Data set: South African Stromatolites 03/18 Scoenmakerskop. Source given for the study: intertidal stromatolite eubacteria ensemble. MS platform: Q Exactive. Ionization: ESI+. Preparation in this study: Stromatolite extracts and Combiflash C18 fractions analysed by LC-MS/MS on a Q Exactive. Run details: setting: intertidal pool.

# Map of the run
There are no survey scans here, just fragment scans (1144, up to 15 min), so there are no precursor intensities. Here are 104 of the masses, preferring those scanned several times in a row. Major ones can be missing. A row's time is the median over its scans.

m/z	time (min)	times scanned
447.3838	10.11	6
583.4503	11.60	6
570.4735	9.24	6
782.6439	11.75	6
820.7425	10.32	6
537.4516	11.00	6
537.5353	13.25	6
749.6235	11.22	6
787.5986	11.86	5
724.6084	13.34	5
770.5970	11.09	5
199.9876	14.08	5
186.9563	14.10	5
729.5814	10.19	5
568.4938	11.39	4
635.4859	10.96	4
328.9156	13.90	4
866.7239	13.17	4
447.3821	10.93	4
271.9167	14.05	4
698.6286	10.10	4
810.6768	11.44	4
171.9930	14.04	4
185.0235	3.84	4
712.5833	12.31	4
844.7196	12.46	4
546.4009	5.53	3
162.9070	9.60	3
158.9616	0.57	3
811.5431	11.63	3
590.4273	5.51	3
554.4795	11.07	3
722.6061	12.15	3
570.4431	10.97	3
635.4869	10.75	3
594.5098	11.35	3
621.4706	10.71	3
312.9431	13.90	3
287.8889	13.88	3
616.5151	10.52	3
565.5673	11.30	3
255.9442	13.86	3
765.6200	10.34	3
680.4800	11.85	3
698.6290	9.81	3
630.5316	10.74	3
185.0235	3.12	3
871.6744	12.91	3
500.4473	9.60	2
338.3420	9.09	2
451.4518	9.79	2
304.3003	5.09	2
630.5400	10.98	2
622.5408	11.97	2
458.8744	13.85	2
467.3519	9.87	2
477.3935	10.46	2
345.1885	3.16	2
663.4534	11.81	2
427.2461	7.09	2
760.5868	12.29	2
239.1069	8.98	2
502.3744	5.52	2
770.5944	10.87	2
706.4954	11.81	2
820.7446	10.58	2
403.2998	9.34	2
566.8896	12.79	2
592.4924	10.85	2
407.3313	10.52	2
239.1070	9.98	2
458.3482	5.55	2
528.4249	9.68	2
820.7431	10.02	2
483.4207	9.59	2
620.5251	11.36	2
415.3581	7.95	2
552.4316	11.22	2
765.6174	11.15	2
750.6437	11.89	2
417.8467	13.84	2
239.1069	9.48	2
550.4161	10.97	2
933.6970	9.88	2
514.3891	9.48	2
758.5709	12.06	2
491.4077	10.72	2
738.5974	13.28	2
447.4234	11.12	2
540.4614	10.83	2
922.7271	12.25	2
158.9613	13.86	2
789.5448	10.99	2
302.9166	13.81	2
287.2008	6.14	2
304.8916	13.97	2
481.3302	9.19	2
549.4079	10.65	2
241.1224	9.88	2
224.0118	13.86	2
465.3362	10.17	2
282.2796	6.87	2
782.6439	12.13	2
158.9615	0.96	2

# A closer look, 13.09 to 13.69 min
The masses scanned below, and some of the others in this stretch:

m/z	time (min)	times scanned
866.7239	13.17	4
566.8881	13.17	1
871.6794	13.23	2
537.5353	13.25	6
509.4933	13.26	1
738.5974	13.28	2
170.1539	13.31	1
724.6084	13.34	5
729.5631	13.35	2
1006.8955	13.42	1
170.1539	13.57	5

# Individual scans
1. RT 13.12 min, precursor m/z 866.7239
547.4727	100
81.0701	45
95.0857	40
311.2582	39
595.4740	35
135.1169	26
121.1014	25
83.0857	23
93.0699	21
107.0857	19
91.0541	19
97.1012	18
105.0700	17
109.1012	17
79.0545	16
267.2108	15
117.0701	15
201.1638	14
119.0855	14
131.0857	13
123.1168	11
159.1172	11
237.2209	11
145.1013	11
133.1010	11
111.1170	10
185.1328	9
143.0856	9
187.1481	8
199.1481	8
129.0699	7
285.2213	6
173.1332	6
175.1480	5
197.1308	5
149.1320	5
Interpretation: triacylglycerol; TG 52:7; C55H92O6; [M+NH4]+.
Fragment ions: m/z 79.0545 C6H7+ | m/z 81.0701 C6H9+ | m/z 83.0857 C6H11+ | m/z 91.0541 C7H7+ | m/z 93.0699 C7H9+ | m/z 95.0857 C7H11+ | m/z 97.1012 C7H13+ | m/z 105.0700 C8H9+ | m/z 107.0857 C8H11+ | m/z 109.1012 C8H13+ | m/z 111.1170 C8H15+ | m/z 117.0701 C9H9+ | m/z 119.0855 C9H11+ | m/z 121.1014 C9H13+ | m/z 123.1168 C9H15+ | m/z 129.0699 C10H9+ | m/z 131.0857 C10H11+ | m/z 133.1010 C10H13+ | m/z 135.1169 C10H15+ | m/z 143.0856 C11H11+ | m/z 145.1013 C11H13+ | m/z 149.1320 C11H17+ | m/z 159.1172 C12H15+ | m/z 173.1332 C13H17+ | m/z 175.1480 C13H19+ | m/z 185.1328 C14H17+ | m/z 187.1481 C14H19+ | m/z 199.1481 C15H19+ | m/z 201.1638 C15H21+ | m/z 237.2209 C16H29O+ | m/z 267.2108 C20H27+ | m/z 285.2213 C20H29O+ | m/z 311.2582 C19H35O3+ | m/z 547.4727 C35H63O4+ | m/z 595.4740 C39H63O4+

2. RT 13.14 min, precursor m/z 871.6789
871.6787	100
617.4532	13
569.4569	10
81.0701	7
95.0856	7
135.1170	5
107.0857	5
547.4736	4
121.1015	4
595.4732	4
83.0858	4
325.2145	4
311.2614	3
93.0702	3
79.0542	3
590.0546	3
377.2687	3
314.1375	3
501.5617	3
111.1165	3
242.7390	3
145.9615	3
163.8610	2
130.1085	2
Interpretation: Appears at about the same time as scan 1, and together they fit one molecule, C55H92O6, as [M+NH4]+ there and [M+Na]+ here. So this ion is probably C55H92NaO6+.
Fragment ions: m/z 79.0542 C6H7+ | m/z 81.0701 C6H9+ | m/z 83.0858 C6H11+ | m/z 93.0702 C7H9+ | m/z 95.0856 C7H11+ | m/z 107.0857 C8H11+ | m/z 111.1165 C8H15+ | m/z 121.1015 C9H13+ | m/z 135.1170 C10H15+ | m/z 325.2145 C20H30NaO2+ | m/z 377.2687 C23H37O4+ | m/z 547.4736 C35H63O4+ | m/z 569.4569 C37H61O4+ | m/z 595.4732 C39H63O4+ | m/z 617.4532 C39H62NaO4+ | m/z 871.6787 C55H92NaO6+ precursor

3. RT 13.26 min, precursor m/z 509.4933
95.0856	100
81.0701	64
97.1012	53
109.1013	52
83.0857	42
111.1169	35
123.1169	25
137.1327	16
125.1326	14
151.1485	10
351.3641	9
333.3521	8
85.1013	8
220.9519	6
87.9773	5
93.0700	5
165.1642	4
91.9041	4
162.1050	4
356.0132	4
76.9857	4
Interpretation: Best ion formula, uncertain: C33H65O3+. (p = 0.61).
Fragment ions: m/z 81.0701 C6H9+ | m/z 83.0857 C6H11+ | m/z 85.1013 C6H13+ | m/z 93.0700 C7H9+ | m/z 95.0856 C7H11+ | m/z 97.1012 C7H13+ | m/z 109.1013 C8H13+ | m/z 111.1169 C8H15+ | m/z 123.1169 C9H15+ | m/z 125.1326 C9H17+ | m/z 137.1327 C10H17+ | m/z 151.1485 C11H19+ | m/z 165.1642 C12H21+ | m/z 333.3521 C24H45+

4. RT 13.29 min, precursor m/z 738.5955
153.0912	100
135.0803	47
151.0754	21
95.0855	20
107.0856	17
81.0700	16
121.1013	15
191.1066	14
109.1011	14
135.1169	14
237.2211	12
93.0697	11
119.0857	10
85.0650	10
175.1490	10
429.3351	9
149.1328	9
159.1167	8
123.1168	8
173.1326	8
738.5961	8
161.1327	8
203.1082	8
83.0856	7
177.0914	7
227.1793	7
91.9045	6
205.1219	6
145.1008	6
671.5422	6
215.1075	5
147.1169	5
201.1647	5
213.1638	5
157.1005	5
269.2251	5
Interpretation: Low-mass fragments fit 173.1326 C13H17+, 161.1327 C12H17+, 159.1167 C12H15+, 149.1328 C11H17+, 147.1169 C11H15+, 145.1008 C11H13+, 135.1169 C10H15+, 135.0803 C9H11O+, 123.1168 C9H15+, 121.1013 C9H13+, 119.0857 C9H11+, 109.1011 C8H13+, 107.0856 C8H11+, 95.0855 C7H11+, 93.0697 C7H9+, 85.0650 C5H9O+, 83.0856 C6H11+, 81.0700 C6H9+. Formula candidates: C47H81NO3P+, score 0.10.

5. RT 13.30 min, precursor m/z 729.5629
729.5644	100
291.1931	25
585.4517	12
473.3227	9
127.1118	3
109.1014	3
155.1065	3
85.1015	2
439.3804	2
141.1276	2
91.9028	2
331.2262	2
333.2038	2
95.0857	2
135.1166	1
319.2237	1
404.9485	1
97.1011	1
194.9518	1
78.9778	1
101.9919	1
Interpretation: Best ion formula, uncertain: C43H78NaO7+.
Fragment ions: m/z 85.1015 C6H13+ | m/z 95.0857 C7H11+ | m/z 97.1011 C7H13+ | m/z 109.1014 C8H13+ | m/z 127.1118 C8H15O+ | m/z 135.1166 C10H15+ | m/z 141.1276 C9H17O+ | m/z 155.1065 C9H15O2+ | m/z 291.1931 C16H28NaO3+ | m/z 319.2237 C18H32NaO3+ | m/z 331.2262 C21H31O3+ | m/z 333.2038 C18H30NaO4+ | m/z 473.3227 C27H46NaO5+ | m/z 585.4517 C35H62NaO5+ | m/z 729.5644 C43H78NaO7+ precursor

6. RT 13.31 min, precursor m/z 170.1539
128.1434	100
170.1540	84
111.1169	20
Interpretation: Likely formula C10H19NO ([M+H]+, ion C10H20NO+). (p = 0.92).
Fragment ions: m/z 111.1169 C8H15+ loss of C2H5NO | m/z 128.1434 C8H18N+ loss of C2H2O | m/z 170.1540 C10H20NO+ precursor

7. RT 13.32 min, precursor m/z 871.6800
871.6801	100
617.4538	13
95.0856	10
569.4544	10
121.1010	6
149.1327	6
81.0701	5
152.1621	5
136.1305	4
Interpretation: Comes out with scan 1, and together they fit one molecule, C55H92O6, as [M+NH4]+ there and [M+Na]+ here. So this ion is probably C55H92NaO6+.
Fragment ions: m/z 81.0701 C6H9+ | m/z 95.0856 C7H11+ | m/z 121.1010 C9H13+ | m/z 149.1327 C11H17+ | m/z 569.4544 C35H62NaO4+ | m/z 617.4538 C39H62NaO4+ | m/z 871.6801 C55H92NaO6+ precursor

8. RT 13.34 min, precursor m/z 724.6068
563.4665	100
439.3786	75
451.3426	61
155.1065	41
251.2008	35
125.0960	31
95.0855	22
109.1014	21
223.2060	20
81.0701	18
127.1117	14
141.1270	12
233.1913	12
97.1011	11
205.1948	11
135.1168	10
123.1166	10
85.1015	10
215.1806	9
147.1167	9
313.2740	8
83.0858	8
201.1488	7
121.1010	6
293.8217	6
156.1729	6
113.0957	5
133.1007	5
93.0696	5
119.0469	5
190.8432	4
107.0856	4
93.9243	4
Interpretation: Best ion formula, uncertain: C43H82NO7+.
Fragment ions: m/z 81.0701 C6H9+ | m/z 83.0858 C6H11+ | m/z 85.1015 C6H13+ | m/z 93.0696 C7H9+ | m/z 95.0855 C7H11+ | m/z 97.1011 C7H13+ | m/z 107.0856 C8H11+ | m/z 109.1014 C8H13+ | m/z 113.0957 C7H13O+ | m/z 121.1010 C9H13+ | m/z 123.1166 C9H15+ | m/z 125.0960 C8H13O+ | m/z 127.1117 C8H15O+ | m/z 133.1007 C10H13+ | m/z 135.1168 C10H15+ | m/z 141.1270 C9H17O+ | m/z 147.1167 C11H15+ | m/z 155.1065 C9H15O2+ | m/z 201.1488 C11H21O3+ | m/z 205.1948 C15H25+ | m/z 215.1806 C16H23+ | m/z 223.2060 C15H27O+ | m/z 251.2008 C16H27O2+ | m/z 313.2740 C19H37O3+ | m/z 439.3786 C27H51O4+ | m/z 451.3426 C27H47O5+ | m/z 563.4665 C35H63O5+

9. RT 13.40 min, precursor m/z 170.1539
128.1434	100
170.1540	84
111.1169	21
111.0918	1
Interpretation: Likely formula C10H19NO ([M+H]+, ion C10H20NO+). (p = 0.90).
Fragment ions: m/z 111.1169 C8H15+ loss of C2H5NO | m/z 128.1434 C8H18N+ loss of C2H2O | m/z 170.1540 C10H20NO+ precursor

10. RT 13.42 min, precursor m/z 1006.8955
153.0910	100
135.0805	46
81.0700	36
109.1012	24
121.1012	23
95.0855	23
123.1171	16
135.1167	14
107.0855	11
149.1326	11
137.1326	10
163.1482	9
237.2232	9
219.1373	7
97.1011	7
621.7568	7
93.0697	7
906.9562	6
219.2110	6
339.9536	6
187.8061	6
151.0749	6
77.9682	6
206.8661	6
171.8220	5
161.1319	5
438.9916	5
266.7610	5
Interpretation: Low-mass fragments fit 163.1482 C12H19+, 149.1326 C11H17+, 137.1326 C10H17+, 135.1167 C10H15+, 135.0805 C9H11O+, 123.1171 C9H15+, 121.1012 C9H13+, 109.1012 C8H13+, 107.0855 C8H11+, 97.1011 C7H13+, 95.0855 C7H11+, 93.0697 C7H9+, 81.0700 C6H9+.

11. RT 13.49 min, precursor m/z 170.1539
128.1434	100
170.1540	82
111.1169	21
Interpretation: Likely formula C10H19NO ([M+H]+, ion C10H20NO+). (p = 0.92).
Fragment ions: m/z 111.1169 C8H15+ loss of C2H5NO | m/z 128.1434 C8H18N+ loss of C2H2O | m/z 170.1540 C10H20NO+ precursor

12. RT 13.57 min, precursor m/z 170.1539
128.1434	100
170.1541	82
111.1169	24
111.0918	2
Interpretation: Likely formula C10H19NO ([M+H]+, ion C10H20NO+). (p = 0.90).
Fragment ions: m/z 111.1169 C8H15+ loss of C2H5NO | m/z 128.1434 C8H18N+ loss of C2H2O | m/z 170.1541 C10H20NO+ precursor

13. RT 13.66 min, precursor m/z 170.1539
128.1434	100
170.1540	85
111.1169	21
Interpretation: Likely formula C10H19NO ([M+H]+, ion C10H20NO+). (p = 0.92).
Fragment ions: m/z 111.1169 C8H15+ loss of C2H5NO | m/z 128.1434 C8H18N+ loss of C2H2O | m/z 170.1540 C10H20NO+ precursor

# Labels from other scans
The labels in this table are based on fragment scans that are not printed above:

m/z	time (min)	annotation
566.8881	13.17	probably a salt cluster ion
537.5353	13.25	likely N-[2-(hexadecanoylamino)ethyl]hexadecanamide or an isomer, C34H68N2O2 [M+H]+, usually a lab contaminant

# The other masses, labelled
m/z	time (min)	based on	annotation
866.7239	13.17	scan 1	TG 52:7, C55H92O6 [M+NH4]+
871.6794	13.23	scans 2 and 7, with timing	probably [M+Na]+ of the molecule that gives 866.7239 (TG 52:7)
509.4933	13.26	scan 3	tentatively C33H65O3+
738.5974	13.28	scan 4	unassigned
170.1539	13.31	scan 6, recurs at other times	probably C10H19NO [M+H]+ (perhaps background, or a peak's tail)
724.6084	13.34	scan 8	tentatively C43H82NO7+
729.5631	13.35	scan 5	tentatively C43H78NaO7+
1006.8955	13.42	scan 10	unassigned
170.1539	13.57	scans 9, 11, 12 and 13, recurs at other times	probably C10H19NO [M+H]+ (perhaps background, or a peak's tail)

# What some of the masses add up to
- At 13.17 min, 2 masses probably come from one molecule, TG 52:7 (C55H92O6): 866.7239 [M+NH4]+ and 871.6794 [M+Na]+.